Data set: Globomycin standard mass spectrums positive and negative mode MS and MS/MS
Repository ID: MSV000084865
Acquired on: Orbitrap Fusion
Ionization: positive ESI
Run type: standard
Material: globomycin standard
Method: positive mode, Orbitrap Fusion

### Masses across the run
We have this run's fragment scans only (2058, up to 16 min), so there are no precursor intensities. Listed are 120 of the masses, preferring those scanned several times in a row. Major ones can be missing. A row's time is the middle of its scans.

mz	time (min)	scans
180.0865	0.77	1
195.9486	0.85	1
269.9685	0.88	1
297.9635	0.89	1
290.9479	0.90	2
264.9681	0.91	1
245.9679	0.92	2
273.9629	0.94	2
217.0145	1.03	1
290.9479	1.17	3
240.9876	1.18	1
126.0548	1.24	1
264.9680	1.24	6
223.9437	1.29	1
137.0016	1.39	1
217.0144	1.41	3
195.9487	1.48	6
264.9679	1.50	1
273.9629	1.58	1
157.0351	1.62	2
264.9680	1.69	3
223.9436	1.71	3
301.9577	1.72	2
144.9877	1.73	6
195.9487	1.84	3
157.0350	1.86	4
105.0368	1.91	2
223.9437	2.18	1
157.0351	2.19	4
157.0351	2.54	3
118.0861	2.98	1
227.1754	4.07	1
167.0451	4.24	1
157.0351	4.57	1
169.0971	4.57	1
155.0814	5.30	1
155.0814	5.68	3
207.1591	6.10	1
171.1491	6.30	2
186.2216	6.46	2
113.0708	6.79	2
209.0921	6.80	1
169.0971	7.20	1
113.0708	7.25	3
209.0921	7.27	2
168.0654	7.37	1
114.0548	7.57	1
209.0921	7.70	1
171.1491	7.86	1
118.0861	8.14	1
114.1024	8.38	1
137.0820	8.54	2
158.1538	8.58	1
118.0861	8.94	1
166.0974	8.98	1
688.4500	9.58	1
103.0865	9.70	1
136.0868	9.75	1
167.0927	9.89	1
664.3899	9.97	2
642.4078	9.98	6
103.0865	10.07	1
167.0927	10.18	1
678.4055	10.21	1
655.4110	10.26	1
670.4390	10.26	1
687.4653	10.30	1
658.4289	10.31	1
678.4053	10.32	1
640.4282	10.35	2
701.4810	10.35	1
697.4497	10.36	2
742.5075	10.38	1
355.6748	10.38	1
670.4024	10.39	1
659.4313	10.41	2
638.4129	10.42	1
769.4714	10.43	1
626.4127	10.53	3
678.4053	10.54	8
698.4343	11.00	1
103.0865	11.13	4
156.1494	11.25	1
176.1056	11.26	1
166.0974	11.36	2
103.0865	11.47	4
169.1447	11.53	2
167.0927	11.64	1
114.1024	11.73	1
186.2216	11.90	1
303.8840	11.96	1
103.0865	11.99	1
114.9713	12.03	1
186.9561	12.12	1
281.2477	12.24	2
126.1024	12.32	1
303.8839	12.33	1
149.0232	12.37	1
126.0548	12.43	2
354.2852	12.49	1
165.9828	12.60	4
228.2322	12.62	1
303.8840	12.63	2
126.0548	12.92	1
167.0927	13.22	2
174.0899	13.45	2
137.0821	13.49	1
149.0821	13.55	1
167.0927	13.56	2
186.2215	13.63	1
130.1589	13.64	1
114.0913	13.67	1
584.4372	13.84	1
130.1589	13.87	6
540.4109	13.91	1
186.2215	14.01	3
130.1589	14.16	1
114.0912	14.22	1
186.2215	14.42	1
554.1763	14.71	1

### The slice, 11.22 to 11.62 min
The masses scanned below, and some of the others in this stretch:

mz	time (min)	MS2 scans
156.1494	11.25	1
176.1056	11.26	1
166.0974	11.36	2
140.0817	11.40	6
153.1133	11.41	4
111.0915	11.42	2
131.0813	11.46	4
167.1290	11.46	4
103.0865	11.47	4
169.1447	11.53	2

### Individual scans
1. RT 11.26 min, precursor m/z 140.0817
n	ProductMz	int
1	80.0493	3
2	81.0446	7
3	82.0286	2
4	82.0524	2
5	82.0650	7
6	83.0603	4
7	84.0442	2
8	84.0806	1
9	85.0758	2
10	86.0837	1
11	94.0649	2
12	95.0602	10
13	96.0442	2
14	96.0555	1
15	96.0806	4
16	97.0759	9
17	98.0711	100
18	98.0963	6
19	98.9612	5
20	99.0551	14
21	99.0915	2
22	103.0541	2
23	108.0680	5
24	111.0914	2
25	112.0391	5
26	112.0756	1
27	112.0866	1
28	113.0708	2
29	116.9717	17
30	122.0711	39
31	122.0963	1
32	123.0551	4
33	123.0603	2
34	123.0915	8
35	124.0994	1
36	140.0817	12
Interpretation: Ion C6H10N3O+, likely [M+H]+ of C6H9N3O; structure open. Likely class: Organonitrogen compounds.
Candidates for C6H9N3O [M+H]+, with the chance of each:
- N-(2-methylpyrazol-3-yl)acetamide, CC(=O)Nc1ccnn1C 21%
- 4-Amino-5-hydroxymethyl-2-methylpyrimidine, Cc1ncc(CO)c(=N)[nH]1 6%
- other 73%
Assigned peaks:
- m/z 140.0817 precursor
- m/z 122.0711 C6H8N3+ (H2O lost)
- m/z 99.0551 C4H7N2O+ (C2H3N lost)
- m/z 98.0711 C4H8N3+ (C2H2O lost)
- m/z 97.0759 C5H9N2+ (HNCO lost)
- m/z 95.0602 C5H7N2+ (CH3NO lost)
- m/z 82.0650 C5H8N+ (CH2N2O lost)
- m/z 81.0446 C4H5N2+ (C2H5NO lost)

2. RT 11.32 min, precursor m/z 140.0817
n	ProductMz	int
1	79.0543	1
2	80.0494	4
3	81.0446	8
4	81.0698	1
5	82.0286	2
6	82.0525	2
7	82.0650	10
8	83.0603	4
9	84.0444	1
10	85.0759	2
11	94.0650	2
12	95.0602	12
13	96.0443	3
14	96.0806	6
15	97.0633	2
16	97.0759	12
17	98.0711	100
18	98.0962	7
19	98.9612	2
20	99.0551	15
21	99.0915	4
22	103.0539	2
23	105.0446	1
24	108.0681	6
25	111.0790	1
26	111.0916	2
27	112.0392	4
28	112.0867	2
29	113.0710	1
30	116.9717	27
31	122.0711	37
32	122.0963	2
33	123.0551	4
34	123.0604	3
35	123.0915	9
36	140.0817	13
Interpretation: Ion C6H10N3O+, likely [M+H]+ of C6H9N3O; structure open. Likely class: Organonitrogen compounds.
Assigned peaks:
- m/z 140.0817 precursor
- m/z 123.0551 C6H7N2O+ (NH3 lost)
- m/z 122.0711 C6H8N3+ (H2O lost)
- m/z 99.0551 C4H7N2O+ (C2H3N lost)
- m/z 98.0711 C4H8N3+ (C2H2O lost)
- m/z 97.0759 C5H9N2+ (HNCO lost)
- m/z 95.0602 C5H7N2+ (CH3NO lost)
- m/z 82.0650 C5H8N+ (CH2N2O lost)
- m/z 81.0446 C4H5N2+ (C2H5NO lost)

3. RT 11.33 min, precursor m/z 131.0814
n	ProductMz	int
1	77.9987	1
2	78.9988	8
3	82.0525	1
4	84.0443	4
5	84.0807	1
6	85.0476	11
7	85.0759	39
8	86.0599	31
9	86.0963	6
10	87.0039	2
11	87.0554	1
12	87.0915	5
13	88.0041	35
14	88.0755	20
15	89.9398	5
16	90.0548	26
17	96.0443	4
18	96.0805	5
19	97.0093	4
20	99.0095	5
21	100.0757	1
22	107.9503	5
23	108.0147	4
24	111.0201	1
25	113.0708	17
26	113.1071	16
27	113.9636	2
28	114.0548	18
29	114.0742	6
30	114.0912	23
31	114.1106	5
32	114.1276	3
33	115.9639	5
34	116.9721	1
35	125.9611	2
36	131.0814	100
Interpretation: Ion formula C5H11N2O2+; adduct and structure open.
Assigned peaks:
- m/z 131.0814 precursor
- m/z 114.0548 C5H8NO2+ (NH3 lost)
- m/z 113.0708 C5H9N2O+ (H2O lost)
- m/z 96.0443 C5H6NO+ (H2O + NH3 lost)
- m/z 90.0548 C3H8NO2+ (C2H3N lost)
- m/z 88.0755 C4H10NO+ (HNCO lost)
- m/z 87.0915 C4H11N2+ (CO2 lost)
- m/z 86.0599 C4H8NO+ (CH3NO lost)
- m/z 85.0759 C4H9N2+ (CH2O2 lost)
- m/z 84.0443 C4H6NO+ (CH5NO lost)

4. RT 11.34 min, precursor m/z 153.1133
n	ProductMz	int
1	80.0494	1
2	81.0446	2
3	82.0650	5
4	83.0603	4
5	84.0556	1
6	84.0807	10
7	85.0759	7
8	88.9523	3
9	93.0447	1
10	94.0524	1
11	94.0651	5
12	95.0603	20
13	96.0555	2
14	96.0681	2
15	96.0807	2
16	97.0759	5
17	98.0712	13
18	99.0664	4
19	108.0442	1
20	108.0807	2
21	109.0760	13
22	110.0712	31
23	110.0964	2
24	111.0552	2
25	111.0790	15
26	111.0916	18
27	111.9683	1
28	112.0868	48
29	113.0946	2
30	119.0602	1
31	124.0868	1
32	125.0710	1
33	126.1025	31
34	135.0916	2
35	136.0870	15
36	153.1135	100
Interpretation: Ion formula C7H13N4+; adduct and structure open.
Assigned peaks:
- m/z 153.1135 precursor
- m/z 136.0870 C7H10N3+ (NH3 lost)
- m/z 126.1025 C6H12N3+ (HCN lost)
- m/z 112.0868 C5H10N3+ (C2H3N lost)
- m/z 111.0916 C6H11N2+ (CH2N2 lost)
- m/z 110.0712 C5H8N3+ (C2H5N lost)
- m/z 109.0760 C6H9N2+ (CH4N2 lost)
- m/z 98.0712 C4H8N3+ (C3H5N lost)
- m/z 97.0759 C5H9N2+ (C2H4N2 lost)
- m/z 96.0555 C4H6N3+ (C3H7N lost)
- m/z 95.0603 C5H7N2+ (C2H6N2 lost)
- m/z 94.0651 C6H8N+ (CH5N3 lost)
- m/z 85.0759 C4H9N2+ (C3H4N2 lost)
- m/z 84.0807 C5H10N+ (C2H3N3 lost)
- m/z 83.0603 C4H7N2+ (C3H6N2 lost)
- m/z 82.0650 C5H8N+ (C2H5N3 lost)

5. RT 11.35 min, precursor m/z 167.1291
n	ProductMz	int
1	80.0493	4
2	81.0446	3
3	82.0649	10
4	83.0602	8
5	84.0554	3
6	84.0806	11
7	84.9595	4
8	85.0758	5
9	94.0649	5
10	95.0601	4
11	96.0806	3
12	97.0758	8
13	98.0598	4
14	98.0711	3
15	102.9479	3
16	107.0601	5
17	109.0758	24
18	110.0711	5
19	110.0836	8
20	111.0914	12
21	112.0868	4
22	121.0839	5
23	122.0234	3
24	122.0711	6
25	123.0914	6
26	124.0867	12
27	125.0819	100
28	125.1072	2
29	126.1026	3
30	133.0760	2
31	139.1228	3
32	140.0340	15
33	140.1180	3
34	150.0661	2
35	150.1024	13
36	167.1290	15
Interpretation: Ion formula C8H15N4+; adduct and structure open.
Assigned peaks:
- m/z 167.1290 precursor
- m/z 150.1024 C8H12N3+ (NH3 lost)
- m/z 125.0819 C5H9N4+ (C3H6 lost)
- m/z 124.0867 C6H10N3+ (C2H5N lost)
- m/z 123.0914 C7H11N2+ (CH4N2 lost)
- m/z 122.0711 C6H8N3+ (C2H7N lost)
- m/z 111.0914 C6H11N2+ (C2H4N2 lost)
- m/z 110.0711 C5H8N3+ (C3H7N lost)
- m/z 109.0758 C6H9N2+ (C2H6N2 lost)
- m/z 107.0601 C6H7N2+ (C2H8N2 lost)
- m/z 97.0758 C5H9N2+ (C3H6N2 lost)
- m/z 95.0601 C5H7N2+ (C3H8N2 lost)
- m/z 94.0649 C6H8N+ (C2H7N3 lost)
- m/z 85.0758 C4H9N2+ (C4H6N2 lost)
- m/z 84.0806 C5H10N+ (C3H5N3 lost)
- m/z 83.0602 C4H7N2+ (C4H8N2 lost)
- m/z 82.0649 C5H8N+ (C3H7N3 lost)

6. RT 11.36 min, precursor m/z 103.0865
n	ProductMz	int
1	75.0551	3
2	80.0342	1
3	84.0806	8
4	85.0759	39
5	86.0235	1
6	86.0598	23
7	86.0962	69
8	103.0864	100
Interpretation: Ion C4H11N2O+, likely [M+H]+ of C4H10N2O; structure open.

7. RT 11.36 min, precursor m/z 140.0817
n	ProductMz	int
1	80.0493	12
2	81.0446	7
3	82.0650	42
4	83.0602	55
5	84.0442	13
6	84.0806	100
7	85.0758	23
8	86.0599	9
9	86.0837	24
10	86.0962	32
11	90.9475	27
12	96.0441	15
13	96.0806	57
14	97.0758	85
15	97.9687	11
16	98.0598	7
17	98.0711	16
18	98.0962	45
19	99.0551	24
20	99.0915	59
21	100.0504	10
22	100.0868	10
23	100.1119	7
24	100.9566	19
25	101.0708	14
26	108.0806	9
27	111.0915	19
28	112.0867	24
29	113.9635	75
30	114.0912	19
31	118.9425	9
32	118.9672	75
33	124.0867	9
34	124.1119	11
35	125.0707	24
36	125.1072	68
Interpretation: Ion formula probably C6H10N3O+.

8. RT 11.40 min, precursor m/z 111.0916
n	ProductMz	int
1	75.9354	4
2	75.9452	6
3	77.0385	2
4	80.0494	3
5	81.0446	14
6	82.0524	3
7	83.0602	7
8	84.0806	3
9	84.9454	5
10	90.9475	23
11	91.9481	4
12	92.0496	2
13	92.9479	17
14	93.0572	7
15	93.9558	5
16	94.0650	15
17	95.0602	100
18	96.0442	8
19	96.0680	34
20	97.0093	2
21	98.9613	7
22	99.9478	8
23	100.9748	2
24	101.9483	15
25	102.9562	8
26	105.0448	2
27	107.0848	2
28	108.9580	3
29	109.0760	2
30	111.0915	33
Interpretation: Ion formula C6H11N2+; adduct and structure open.
Assigned peaks:
- m/z 111.0915 precursor
- m/z 95.0602 C5H7N2+ (CH4 lost)
- m/z 94.0650 C6H8N+ (NH3 lost)
- m/z 83.0602 C4H7N2+ (C2H4 lost)
- m/z 81.0446 C4H5N2+ (C2H6 lost)

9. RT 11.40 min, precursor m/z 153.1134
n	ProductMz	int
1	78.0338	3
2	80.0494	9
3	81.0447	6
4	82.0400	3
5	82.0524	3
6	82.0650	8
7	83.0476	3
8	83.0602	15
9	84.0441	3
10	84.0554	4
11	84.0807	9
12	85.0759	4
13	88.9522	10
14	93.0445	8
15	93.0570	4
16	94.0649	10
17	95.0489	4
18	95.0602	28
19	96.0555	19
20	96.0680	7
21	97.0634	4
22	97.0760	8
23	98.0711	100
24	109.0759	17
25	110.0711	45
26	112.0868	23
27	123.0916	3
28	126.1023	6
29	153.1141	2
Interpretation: Ion C7H13N4+, likely [M+H]+ of C7H12N4; structure open.
Assigned peaks:
- m/z 153.1141 precursor
- m/z 126.1023 C6H12N3+ (HCN lost)
- m/z 112.0868 C5H10N3+ (C2H3N lost)
- m/z 110.0711 C5H8N3+ (C2H5N lost)
- m/z 109.0759 C6H9N2+ (CH4N2 lost)
- m/z 98.0711 C4H8N3+ (C3H5N lost)
- m/z 97.0760 C5H9N2+ (C2H4N2 lost)
- m/z 96.0555 C4H6N3+ (C3H7N lost)
- m/z 95.0602 C5H7N2+ (C2H6N2 lost)
- m/z 94.0649 C6H8N+ (CH5N3 lost)
- m/z 93.0445 C5H5N2+ (C2H8N2 lost)
- m/z 84.0807 C5H10N+ (C2H3N3 lost)
- m/z 83.0602 C4H7N2+ (C3H6N2 lost)
- m/z 82.0650 C5H8N+ (C2H5N3 lost)
- m/z 81.0447 C4H5N2+ (C3H8N2 lost)
- m/z 80.0494 C5H6N+ (C2H7N3 lost)

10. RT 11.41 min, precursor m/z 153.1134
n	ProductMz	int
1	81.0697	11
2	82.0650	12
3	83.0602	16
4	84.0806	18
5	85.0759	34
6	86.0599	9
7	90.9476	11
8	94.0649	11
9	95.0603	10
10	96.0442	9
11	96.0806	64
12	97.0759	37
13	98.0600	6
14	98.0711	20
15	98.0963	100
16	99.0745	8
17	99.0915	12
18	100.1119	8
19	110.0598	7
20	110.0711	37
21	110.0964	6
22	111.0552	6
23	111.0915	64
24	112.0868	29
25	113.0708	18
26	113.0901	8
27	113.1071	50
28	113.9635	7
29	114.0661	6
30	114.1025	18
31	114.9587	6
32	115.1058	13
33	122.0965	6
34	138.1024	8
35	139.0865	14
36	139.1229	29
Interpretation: Ion formula C7H13N4+; adduct and structure open.
Assigned peaks:
- m/z 114.1025 C5H12N3+ (C2HN lost)
- m/z 113.1071 C6H13N2+ (CN2 lost)
- m/z 112.0868 C5H10N3+ (C2H3N lost)
- m/z 111.0915 C6H11N2+ (CH2N2 lost)
- m/z 110.0711 C5H8N3+ (C2H5N lost)
- m/z 99.0915 C5H11N2+ (C2H2N2 lost)
- m/z 98.0963 C6H12N+ (CHN3 lost)
- m/z 98.0711 C4H8N3+ (C3H5N lost)
- m/z 97.0759 C5H9N2+ (C2H4N2 lost)
- m/z 96.0806 C6H10N+ (CH3N3 lost)
- m/z 95.0603 C5H7N2+ (C2H6N2 lost)
- m/z 94.0649 C6H8N+ (CH5N3 lost)
- m/z 85.0759 C4H9N2+ (C3H4N2 lost)
- m/z 84.0806 C5H10N+ (C2H3N3 lost)
- m/z 83.0602 C4H7N2+ (C3H6N2 lost)
- m/z 82.0650 C5H8N+ (C2H5N3 lost)

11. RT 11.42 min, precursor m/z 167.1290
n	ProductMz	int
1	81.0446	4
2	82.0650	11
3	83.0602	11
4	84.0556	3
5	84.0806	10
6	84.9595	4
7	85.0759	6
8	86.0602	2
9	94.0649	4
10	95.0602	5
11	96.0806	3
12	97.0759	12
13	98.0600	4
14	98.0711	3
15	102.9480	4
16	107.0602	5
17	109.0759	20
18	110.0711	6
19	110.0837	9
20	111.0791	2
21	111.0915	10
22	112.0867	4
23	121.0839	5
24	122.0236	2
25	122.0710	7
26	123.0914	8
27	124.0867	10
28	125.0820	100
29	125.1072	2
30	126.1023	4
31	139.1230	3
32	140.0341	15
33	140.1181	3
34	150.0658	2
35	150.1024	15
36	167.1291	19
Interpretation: Ion formula C8H15N4+; adduct and structure open.
Assigned peaks:
- m/z 167.1291 precursor
- m/z 150.1024 C8H12N3+ (NH3 lost)
- m/z 126.1023 C6H12N3+ (C2H3N lost)
- m/z 125.0820 C5H9N4+ (C3H6 lost)
- m/z 124.0867 C6H10N3+ (C2H5N lost)
- m/z 123.0914 C7H11N2+ (CH4N2 lost)
- m/z 122.0710 C6H8N3+ (C2H7N lost)
- m/z 112.0867 C5H10N3+ (C3H5N lost)
- m/z 111.0915 C6H11N2+ (C2H4N2 lost)
- m/z 110.0711 C5H8N3+ (C3H7N lost)
- m/z 109.0759 C6H9N2+ (C2H6N2 lost)
- m/z 107.0602 C6H7N2+ (C2H8N2 lost)
- m/z 97.0759 C5H9N2+ (C3H6N2 lost)
- m/z 95.0602 C5H7N2+ (C3H8N2 lost)
- m/z 85.0759 C4H9N2+ (C4H6N2 lost)
- m/z 84.0806 C5H10N+ (C3H5N3 lost)
- m/z 83.0602 C4H7N2+ (C4H8N2 lost)
- m/z 82.0650 C5H8N+ (C3H7N3 lost)
- m/z 81.0446 C4H5N2+ (C4H10N2 lost)

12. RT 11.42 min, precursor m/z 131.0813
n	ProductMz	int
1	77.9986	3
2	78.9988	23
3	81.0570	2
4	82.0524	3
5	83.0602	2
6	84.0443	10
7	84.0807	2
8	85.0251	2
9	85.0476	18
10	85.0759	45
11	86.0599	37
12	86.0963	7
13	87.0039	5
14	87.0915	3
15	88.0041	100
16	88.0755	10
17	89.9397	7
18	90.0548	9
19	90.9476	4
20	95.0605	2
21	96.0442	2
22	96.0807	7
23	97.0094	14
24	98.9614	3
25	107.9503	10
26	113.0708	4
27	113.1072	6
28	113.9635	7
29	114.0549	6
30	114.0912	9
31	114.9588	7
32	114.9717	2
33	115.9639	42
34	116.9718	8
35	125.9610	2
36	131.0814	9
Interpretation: Ion C5H11N2O2+, likely [M+H]+ of C5H10N2O2; structure open. Much of the strong signal is not assigned to this ion.

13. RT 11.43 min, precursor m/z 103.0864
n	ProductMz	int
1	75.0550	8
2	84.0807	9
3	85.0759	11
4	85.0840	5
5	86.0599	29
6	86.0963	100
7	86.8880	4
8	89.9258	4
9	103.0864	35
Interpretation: Ion C4H11N2O+, likely [M+H]+ of C4H10N2O; structure open. Much of the strong signal is not assigned to this ion.

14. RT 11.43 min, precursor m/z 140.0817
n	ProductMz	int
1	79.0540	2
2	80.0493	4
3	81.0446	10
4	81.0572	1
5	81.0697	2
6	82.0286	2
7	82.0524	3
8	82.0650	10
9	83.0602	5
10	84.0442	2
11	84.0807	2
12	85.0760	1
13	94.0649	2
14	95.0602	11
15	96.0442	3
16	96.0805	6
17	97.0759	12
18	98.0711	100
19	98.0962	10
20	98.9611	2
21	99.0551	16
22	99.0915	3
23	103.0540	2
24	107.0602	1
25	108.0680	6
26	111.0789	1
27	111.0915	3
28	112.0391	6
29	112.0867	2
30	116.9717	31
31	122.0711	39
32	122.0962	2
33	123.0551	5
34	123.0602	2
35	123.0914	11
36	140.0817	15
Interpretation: Ion C6H10N3O+, likely [M+H]+ of C6H9N3O; structure open.
Candidates for C6H9N3O [M+H]+, with the chance of each:
- N-(2-methylpyrazol-3-yl)acetamide, CC(=O)Nc1ccnn1C 21%
- 4-Amino-5-hydroxymethyl-2-methylpyrimidine, Cc1ncc(CO)c(=N)[nH]1 6%
- other 73%
Assigned peaks:
- m/z 140.0817 precursor
- m/z 123.0551 C6H7N2O+ (NH3 lost)
- m/z 122.0711 C6H8N3+ (H2O lost)
- m/z 99.0551 C4H7N2O+ (C2H3N lost)
- m/z 98.0711 C4H8N3+ (C2H2O lost)
- m/z 97.0759 C5H9N2+ (HNCO lost)
- m/z 95.0602 C5H7N2+ (CH3NO lost)
- m/z 83.0602 C4H7N2+ (C2H3NO lost)
- m/z 82.0650 C5H8N+ (CH2N2O lost)
- m/z 81.0446 C4H5N2+ (C2H5NO lost)
- m/z 80.0493 C5H6N+ (CH4N2O lost)

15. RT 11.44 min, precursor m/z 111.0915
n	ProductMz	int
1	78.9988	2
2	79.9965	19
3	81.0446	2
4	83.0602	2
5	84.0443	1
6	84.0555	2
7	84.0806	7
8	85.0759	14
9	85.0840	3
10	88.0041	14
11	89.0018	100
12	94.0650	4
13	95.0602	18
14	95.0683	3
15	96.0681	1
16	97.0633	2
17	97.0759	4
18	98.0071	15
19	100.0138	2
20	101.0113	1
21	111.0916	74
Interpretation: Ion formula probably C6H11N2+. Much of the strong signal is not assigned to this ion.

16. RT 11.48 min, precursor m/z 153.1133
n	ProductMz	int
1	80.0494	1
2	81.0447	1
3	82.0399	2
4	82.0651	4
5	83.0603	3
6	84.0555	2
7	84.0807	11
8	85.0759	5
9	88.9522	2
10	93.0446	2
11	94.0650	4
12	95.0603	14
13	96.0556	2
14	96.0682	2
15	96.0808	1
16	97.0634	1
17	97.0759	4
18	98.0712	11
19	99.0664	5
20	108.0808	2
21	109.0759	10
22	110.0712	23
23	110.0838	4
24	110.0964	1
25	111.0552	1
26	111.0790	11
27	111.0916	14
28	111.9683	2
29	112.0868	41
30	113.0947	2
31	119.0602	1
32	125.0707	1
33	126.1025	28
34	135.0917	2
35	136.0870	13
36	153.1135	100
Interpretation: Ion formula C7H13N4+; adduct and structure open.
Assigned peaks:
- m/z 153.1135 precursor
- m/z 136.0870 C7H10N3+ (NH3 lost)
- m/z 126.1025 C6H12N3+ (HCN lost)
- m/z 112.0868 C5H10N3+ (C2H3N lost)
- m/z 111.0916 C6H11N2+ (CH2N2 lost)
- m/z 110.0712 C5H8N3+ (C2H5N lost)
- m/z 109.0759 C6H9N2+ (CH4N2 lost)
- m/z 98.0712 C4H8N3+ (C3H5N lost)
- m/z 97.0759 C5H9N2+ (C2H4N2 lost)
- m/z 96.0556 C4H6N3+ (C3H7N lost)
- m/z 95.0603 C5H7N2+ (C2H6N2 lost)
- m/z 94.0650 C6H8N+ (CH5N3 lost)
- m/z 93.0446 C5H5N2+ (C2H8N2 lost)
- m/z 85.0759 C4H9N2+ (C3H4N2 lost)
- m/z 84.0807 C5H10N+ (C2H3N3 lost)
- m/z 84.0555 C3H6N3+ (C4H7N lost)
- m/z 83.0603 C4H7N2+ (C3H6N2 lost)
- m/z 82.0651 C5H8N+ (C2H5N3 lost)
- m/z 82.0399 C3H4N3+ (C4H9N lost)

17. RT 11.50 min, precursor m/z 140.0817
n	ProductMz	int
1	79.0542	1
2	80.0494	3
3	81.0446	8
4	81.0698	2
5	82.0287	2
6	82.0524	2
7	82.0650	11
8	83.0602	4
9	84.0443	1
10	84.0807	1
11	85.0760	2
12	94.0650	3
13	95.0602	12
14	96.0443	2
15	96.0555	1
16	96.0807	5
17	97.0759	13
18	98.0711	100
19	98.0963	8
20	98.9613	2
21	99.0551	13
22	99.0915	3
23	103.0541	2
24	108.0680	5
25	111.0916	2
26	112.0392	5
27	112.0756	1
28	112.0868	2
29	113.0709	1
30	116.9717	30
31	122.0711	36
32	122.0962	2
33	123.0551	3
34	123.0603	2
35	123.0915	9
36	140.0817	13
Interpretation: Ion C6H10N3O+, likely [M+H]+ of C6H9N3O; structure open. Likely class: Organonitrogen compounds.
Assigned peaks:
- m/z 140.0817 precursor
- m/z 122.0711 C6H8N3+ (H2O lost)
- m/z 99.0551 C4H7N2O+ (C2H3N lost)
- m/z 98.0711 C4H8N3+ (C2H2O lost)
- m/z 97.0759 C5H9N2+ (HNCO lost)
- m/z 95.0602 C5H7N2+ (CH3NO lost)
- m/z 83.0602 C4H7N2+ (C2H3NO lost)
- m/z 82.0650 C5H8N+ (CH2N2O lost)
- m/z 81.0446 C4H5N2+ (C2H5NO lost)

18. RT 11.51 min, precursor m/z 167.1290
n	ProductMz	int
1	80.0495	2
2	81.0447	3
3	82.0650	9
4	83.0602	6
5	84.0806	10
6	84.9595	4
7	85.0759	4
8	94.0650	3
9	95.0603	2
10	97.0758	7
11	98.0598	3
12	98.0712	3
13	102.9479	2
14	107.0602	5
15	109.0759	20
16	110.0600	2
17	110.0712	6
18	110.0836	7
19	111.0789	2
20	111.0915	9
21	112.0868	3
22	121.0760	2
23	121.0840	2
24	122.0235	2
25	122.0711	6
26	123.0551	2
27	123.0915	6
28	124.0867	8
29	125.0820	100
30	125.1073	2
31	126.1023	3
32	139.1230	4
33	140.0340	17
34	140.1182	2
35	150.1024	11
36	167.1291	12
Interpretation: Ion formula C8H15N4+; adduct and structure open.
Assigned peaks:
- m/z 167.1291 precursor
- m/z 150.1024 C8H12N3+ (NH3 lost)
- m/z 125.0820 C5H9N4+ (C3H6 lost)
- m/z 124.0867 C6H10N3+ (C2H5N lost)
- m/z 123.0915 C7H11N2+ (CH4N2 lost)
- m/z 122.0711 C6H8N3+ (C2H7N lost)
- m/z 111.0915 C6H11N2+ (C2H4N2 lost)
- m/z 110.0712 C5H8N3+ (C3H7N lost)
- m/z 109.0759 C6H9N2+ (C2H6N2 lost)
- m/z 107.0602 C6H7N2+ (C2H8N2 lost)
- m/z 97.0758 C5H9N2+ (C3H6N2 lost)
- m/z 84.0806 C5H10N+ (C3H5N3 lost)
- m/z 83.0602 C4H7N2+ (C4H8N2 lost)
- m/z 82.0650 C5H8N+ (C3H7N3 lost)

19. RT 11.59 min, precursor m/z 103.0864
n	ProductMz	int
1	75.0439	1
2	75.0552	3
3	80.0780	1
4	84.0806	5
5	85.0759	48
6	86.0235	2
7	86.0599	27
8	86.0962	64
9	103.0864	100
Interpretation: Ion C4H11N2O+, likely [M+H]+ of C4H10N2O; structure open.
Assigned peaks:
- m/z 103.0864 precursor
- m/z 86.0599 C4H8NO+ (NH3 lost)
- m/z 85.0759 C4H9N2+ (H2O lost)
- m/z 75.0552 C2H7N2O+ (C2H4 lost)

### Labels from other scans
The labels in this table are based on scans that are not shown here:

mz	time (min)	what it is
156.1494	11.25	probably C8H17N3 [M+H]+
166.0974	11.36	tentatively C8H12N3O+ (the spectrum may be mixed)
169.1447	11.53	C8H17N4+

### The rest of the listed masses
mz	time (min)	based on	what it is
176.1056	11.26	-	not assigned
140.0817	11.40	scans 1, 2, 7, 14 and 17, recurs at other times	probably C6H9N3O [M+H]+ (perhaps background, or a peak's tail)
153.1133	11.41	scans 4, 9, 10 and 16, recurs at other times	probably C7H12N4 [M+H]+ (perhaps background, or a peak's tail)
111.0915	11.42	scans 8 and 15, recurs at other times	C6H11N2+ (perhaps background, or a peak's tail)
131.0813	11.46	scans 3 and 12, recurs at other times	probably C5H10N2O2 [M+H]+ (the spectrum may be mixed) (perhaps background, or a peak's tail)
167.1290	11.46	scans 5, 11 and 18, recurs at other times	C8H15N4+ (perhaps background, or a peak's tail)
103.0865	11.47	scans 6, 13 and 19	probably C4H10N2O [M+H]+